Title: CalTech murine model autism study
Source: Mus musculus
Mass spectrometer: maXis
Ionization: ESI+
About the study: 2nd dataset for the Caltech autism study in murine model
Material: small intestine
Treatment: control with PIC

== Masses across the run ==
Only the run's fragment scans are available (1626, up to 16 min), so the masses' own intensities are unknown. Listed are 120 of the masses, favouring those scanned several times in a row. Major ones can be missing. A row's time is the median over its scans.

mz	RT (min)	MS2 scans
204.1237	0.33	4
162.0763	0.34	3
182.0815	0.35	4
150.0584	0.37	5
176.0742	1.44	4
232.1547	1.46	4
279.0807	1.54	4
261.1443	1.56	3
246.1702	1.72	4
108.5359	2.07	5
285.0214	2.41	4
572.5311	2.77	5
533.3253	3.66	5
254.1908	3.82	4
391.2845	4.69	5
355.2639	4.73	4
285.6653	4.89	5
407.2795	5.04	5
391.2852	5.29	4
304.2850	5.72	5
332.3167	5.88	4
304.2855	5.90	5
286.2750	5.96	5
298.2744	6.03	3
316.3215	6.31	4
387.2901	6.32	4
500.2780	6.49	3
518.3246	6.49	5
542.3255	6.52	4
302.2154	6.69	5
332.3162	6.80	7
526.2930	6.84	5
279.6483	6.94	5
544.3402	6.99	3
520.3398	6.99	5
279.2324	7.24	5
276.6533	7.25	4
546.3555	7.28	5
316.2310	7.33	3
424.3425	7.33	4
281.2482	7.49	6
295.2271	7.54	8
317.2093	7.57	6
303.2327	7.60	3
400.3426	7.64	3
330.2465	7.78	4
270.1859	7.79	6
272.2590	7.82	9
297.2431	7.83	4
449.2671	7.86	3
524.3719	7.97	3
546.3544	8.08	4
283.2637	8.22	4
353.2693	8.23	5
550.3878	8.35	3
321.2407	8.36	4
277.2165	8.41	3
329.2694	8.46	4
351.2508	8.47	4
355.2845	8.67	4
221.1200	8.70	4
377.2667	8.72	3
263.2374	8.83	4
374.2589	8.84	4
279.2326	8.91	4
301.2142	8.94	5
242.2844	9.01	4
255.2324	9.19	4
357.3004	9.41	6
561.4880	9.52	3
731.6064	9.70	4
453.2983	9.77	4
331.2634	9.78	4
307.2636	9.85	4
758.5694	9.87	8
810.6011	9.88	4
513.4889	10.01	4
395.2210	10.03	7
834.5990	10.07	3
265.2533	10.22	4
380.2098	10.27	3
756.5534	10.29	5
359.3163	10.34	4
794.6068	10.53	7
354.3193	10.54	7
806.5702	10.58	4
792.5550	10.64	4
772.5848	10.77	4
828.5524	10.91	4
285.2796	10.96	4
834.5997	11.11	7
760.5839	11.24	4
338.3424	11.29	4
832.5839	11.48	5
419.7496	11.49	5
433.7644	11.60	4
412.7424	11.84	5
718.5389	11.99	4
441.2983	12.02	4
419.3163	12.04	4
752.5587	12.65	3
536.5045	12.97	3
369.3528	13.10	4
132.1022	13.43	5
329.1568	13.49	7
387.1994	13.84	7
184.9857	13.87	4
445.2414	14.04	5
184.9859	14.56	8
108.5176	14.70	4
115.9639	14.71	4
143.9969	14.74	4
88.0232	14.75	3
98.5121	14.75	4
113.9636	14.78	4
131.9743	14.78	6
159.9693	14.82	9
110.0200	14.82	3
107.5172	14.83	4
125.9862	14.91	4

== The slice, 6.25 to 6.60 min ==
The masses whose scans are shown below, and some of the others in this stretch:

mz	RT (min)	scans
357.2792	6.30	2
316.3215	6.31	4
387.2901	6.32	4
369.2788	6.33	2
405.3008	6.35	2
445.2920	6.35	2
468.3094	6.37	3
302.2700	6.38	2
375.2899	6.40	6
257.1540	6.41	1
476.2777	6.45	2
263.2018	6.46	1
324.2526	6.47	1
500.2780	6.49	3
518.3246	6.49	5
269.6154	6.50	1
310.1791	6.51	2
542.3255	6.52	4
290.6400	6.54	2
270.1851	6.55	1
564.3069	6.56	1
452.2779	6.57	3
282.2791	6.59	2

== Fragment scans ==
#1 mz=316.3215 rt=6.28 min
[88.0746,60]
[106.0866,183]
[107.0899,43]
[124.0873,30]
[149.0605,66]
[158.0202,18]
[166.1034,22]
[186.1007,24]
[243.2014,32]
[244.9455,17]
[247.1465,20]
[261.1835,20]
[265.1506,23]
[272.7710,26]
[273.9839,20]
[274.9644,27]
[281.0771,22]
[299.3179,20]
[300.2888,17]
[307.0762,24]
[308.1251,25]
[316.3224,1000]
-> Best ion formula, uncertain: C19H42NO2+.

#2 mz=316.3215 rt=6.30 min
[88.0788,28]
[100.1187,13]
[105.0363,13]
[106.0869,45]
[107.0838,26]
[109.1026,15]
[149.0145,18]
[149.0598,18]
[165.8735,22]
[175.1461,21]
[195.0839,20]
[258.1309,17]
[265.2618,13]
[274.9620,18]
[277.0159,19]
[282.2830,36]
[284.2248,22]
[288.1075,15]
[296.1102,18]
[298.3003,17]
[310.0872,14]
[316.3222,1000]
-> Best ion formula, uncertain: C19H42NO2+.

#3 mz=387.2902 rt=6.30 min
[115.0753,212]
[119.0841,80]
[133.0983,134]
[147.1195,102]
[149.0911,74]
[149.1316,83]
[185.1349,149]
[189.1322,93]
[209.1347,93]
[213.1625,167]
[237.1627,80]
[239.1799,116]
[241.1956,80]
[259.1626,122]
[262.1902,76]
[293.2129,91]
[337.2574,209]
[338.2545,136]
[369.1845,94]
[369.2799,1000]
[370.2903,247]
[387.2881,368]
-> Best ion formula, uncertain: C25H39O3+. Confidence 0.89.
Annotated peaks:
  115.0753 C6H11O2+
  149.1316 C11H17+
  239.1799 C18H23+ (loss of C7H16O3)
  241.1956 C18H25+ (loss of C7H14O3)
  369.2799 C25H37O2+ (loss of H2O)
  387.2881 precursor

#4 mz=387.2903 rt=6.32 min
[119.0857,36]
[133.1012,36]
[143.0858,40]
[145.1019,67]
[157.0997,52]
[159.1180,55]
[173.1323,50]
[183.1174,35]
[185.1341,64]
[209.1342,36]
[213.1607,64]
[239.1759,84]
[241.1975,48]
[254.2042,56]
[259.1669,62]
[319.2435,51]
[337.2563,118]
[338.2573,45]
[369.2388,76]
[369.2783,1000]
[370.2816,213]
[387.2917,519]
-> Precursor loses H2O to 369.2783. Tentative formulas, best first: C25H39O3+ 0.91. Under C25H39O3+: peaks explained: 369.2783 C25H37O2+, 173.1323 C13H17+, 145.1019 C11H13+, 143.0858 C11H11+. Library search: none.

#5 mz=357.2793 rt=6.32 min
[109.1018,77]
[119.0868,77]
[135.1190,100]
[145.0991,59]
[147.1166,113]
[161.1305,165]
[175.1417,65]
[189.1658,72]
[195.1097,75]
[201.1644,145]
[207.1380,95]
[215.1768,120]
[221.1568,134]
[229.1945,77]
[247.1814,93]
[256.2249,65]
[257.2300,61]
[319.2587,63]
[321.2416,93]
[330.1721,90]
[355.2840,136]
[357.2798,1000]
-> Best ion formula, uncertain: C24H37O2+.

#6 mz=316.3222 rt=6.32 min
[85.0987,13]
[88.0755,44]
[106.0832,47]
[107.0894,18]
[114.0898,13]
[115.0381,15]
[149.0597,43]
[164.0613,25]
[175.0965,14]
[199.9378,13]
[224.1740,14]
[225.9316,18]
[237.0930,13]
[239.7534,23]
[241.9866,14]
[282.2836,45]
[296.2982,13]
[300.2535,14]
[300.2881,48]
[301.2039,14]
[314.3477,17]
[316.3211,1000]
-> Best ion formula, uncertain: C19H42NO2+. This scan alone may not settle the call.

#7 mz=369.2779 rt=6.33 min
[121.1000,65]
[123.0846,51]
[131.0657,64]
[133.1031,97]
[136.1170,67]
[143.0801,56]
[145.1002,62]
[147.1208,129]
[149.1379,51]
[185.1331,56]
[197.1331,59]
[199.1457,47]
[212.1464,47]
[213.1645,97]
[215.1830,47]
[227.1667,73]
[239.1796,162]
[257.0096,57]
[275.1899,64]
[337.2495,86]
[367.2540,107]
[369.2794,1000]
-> No formula scored well. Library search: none.

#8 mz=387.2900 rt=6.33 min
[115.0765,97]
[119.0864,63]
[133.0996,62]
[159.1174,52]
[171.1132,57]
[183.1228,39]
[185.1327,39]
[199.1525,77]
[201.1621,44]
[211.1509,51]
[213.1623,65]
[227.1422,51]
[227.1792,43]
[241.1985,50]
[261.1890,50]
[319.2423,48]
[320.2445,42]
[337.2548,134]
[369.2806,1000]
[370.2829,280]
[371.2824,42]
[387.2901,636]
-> Ion formula C25H39O3+; adduct and structure open. This scan alone may not settle the call.

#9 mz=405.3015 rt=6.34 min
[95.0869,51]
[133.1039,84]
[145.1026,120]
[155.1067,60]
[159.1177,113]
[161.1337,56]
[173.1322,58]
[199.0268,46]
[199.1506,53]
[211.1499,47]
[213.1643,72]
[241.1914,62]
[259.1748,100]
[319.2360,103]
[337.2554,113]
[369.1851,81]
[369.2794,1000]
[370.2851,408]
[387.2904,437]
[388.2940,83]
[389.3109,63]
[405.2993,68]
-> Ion C25H41O4+, likely [M+H]+ of C25H40O4; structure open. Confidence 0.76. Class: Steroids and steroid derivatives.
Annotated peaks:
  155.1067 C9H15O2+
  159.1177 C12H15+
  173.1322 C13H17+
  213.1643 C16H21+ (loss of C9H20O4)
  369.2794 C25H37O2+ (loss of 2 H2O)
  387.2904 C25H39O3+ (loss of H2O)
  405.2993 precursor

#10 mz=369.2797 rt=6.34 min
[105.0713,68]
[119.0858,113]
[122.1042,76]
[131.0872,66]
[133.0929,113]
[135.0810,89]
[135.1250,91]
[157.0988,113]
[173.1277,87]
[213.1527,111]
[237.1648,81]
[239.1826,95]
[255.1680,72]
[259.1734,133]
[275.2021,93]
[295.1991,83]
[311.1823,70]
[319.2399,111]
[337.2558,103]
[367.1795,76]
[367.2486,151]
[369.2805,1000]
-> Ion formula C25H37O2+; adduct and structure open. Another ion of the same compound would help confirm this.

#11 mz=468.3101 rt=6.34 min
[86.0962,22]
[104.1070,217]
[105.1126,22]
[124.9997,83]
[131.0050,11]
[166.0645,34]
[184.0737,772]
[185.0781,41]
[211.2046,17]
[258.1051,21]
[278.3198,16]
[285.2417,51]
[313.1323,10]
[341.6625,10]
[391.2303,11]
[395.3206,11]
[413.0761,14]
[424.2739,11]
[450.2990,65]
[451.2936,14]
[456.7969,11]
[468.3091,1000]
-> [M+H]+ of LPC 14:0, C22H46NO7P (rule-based lipid annotation).
Annotated peaks:
  104.1070 C5H14NO+
  124.9997 C2H6O4P+
  166.0645 C12H8N+
  184.0737 C5H15NO4P+
  285.2417 C17H33O3+ (loss of C5H14NO4P)
  450.2990 C22H45NO6P+ (loss of H2O)
  468.3091 precursor

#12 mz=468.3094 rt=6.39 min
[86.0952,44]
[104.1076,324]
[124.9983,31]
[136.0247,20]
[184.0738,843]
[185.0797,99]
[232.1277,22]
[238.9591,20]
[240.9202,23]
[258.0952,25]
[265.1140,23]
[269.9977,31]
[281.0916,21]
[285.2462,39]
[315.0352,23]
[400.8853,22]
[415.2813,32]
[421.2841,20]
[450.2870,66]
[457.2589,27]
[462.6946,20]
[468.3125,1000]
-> [M+H]+ of LPC 14:0, C22H46NO7P (rule-based lipid annotation).
Annotated peaks:
  104.1076 C5H14NO+
  184.0738 C5H15NO4P+
  468.3125 precursor

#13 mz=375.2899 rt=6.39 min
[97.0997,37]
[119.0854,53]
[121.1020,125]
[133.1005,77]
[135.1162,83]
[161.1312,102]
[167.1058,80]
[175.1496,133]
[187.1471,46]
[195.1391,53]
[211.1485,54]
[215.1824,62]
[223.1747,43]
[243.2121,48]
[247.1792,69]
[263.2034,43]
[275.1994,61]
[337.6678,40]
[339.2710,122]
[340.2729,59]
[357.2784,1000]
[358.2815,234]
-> Ion formula C24H39O3+; adduct and structure open. Confidence 1.00. Class: Steroids and steroid derivatives.
Annotated peaks:
  119.0854 C9H11+
  121.1020 C9H13+
  133.1005 C10H13+
  135.1162 C10H15+
  167.1058 C10H15O2+
  187.1471 C14H19+ (loss of C10H20O3)
  357.2784 C24H37O2+ (loss of H2O)

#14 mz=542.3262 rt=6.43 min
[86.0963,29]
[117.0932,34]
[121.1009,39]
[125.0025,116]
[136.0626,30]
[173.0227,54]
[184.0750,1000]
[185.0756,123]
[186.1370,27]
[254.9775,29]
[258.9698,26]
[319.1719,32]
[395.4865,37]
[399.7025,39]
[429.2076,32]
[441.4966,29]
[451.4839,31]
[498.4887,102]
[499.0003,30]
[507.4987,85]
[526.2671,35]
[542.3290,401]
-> Best ion formula, uncertain: C28H49NO7P+. Confidence 0.68. Class: Glycerophospholipids.
Annotated peaks:
  184.0750 C12H10NO+
  542.3290 precursor

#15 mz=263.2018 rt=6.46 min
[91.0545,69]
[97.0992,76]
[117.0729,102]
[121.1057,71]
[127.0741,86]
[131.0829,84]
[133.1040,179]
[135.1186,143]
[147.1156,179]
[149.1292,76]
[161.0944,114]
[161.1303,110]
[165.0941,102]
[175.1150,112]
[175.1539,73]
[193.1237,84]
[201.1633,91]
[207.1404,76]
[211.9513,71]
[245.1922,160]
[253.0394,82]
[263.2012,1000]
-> Ion formula C17H27O2+; adduct and structure open. This scan alone may not settle the call.

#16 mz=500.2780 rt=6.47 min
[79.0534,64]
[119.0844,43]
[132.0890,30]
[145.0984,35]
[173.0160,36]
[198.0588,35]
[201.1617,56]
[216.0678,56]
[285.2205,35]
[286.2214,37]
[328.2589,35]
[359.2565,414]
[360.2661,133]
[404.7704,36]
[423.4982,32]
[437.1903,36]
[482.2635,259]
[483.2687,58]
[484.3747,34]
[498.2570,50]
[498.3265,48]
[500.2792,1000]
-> Lipid: LPE 20:5 (C25H42NO7P, [M+H]+). Double-bond position and branching are not determined.
Annotated peaks:
  79.0534 C6H7+
  285.2205 C20H29O+
  360.2661 C19H39NO3P+ (loss of C6H4O4)
  500.2792 precursor

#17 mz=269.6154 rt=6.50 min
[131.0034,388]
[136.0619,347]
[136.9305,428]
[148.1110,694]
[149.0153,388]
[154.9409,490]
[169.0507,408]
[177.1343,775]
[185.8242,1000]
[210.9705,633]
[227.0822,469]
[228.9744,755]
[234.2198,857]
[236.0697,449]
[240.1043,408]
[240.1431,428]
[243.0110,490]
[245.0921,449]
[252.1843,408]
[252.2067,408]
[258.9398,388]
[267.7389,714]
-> No formula scored well. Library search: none.

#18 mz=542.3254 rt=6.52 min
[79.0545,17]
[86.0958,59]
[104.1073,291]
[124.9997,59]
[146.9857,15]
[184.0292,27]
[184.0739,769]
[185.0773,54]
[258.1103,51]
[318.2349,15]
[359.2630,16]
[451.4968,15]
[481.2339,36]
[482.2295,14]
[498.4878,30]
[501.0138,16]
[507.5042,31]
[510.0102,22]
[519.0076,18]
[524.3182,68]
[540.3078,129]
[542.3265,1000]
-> LPC 20:5, C28H48NO7P, [M+H]+; lysophosphatidylcholine by its class-specific fragments.
Annotated peaks:
  86.0958 C5H12N+
  104.1073 C5H14NO+
  124.9997 C2H6O4P+
  184.0739 C5H15NO4P+
  258.1103 C8H21NO6P+
  542.3265 precursor

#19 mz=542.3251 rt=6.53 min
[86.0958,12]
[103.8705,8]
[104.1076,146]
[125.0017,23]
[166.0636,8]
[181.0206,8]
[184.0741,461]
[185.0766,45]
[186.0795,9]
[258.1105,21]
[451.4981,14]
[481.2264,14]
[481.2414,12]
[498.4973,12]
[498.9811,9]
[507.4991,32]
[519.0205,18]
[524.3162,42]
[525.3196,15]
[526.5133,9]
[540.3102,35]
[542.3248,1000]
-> lysophosphatidylcholine; LPC 20:5; C28H48NO7P; [M+H]+.
Annotated peaks:
  104.1076 C5H14NO+
  184.0741 C5H15NO4P+
  258.1105 C8H21NO6P+
  542.3248 precursor

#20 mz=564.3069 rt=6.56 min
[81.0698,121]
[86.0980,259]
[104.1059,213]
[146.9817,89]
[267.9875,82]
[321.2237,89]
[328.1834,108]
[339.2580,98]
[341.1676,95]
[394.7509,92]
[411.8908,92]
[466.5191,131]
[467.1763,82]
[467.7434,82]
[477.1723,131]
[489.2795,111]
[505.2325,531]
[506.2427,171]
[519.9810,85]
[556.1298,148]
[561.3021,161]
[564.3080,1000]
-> Elutes with scan 18, and together they fit one molecule, C28H48NO7P, as [M+H]+ there and [M+Na]+ here. Tentatively the lipid LPC 20:5 (C28H48NO7P, [M+Na]+).

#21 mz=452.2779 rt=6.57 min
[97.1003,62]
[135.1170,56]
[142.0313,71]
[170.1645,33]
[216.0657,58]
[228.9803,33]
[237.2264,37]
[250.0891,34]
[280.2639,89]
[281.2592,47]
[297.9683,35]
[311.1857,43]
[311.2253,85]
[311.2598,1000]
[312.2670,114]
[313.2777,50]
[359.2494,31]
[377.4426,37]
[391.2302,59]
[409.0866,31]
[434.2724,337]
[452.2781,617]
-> Fragments are those of a lysophosphatidylethanolamine. Mass fits LPE 16:1, C21H42NO7P, as [M+H]+.
Annotated peaks:
  97.1003 C7H13+
  135.1170 C10H15+
  280.2639 C18H34NO+ (loss of C3H9O6P)
  452.2781 precursor

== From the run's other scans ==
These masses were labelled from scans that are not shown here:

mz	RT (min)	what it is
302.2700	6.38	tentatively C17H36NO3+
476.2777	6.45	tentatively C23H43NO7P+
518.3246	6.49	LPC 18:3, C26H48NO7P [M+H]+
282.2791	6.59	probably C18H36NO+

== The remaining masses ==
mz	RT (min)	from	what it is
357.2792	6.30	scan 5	tentatively C24H37O2+
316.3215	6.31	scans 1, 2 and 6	tentatively C19H42NO2+
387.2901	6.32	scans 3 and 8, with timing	probably [M+H-H2O]+ of the molecule that gives 405.3008 (C25H40O4)
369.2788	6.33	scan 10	probably C25H37O2+
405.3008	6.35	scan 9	probably C25H40O4 [M+H]+
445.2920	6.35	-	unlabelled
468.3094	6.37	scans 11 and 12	LPC 14:0, C22H46NO7P [M+H]+
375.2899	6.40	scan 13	C24H39O3+
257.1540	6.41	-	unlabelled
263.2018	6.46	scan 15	probably C17H27O2+
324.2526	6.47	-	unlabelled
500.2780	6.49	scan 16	LPE 20:5, C25H42NO7P [M+H]+
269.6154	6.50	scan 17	unlabelled
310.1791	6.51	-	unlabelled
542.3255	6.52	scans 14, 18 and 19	LPC 20:5, C28H48NO7P [M+H]+
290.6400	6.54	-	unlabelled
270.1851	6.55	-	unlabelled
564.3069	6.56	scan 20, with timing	probably [M+Na]+ of the molecule that gives 542.3255 (LPC 20:5)
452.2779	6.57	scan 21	LPE 16:1, C21H42NO7P [M+H]+

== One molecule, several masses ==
- At 6.35 min, 2 masses probably come from one molecule, C25H40O4: 405.3008 [M+H]+ and 387.2901 [M+H-H2O]+.
- At 6.52 min, 2 masses probably come from one molecule, LPC 20:5 (C28H48NO7P): 542.3255 [M+H]+ and 564.3069 [M+Na]+.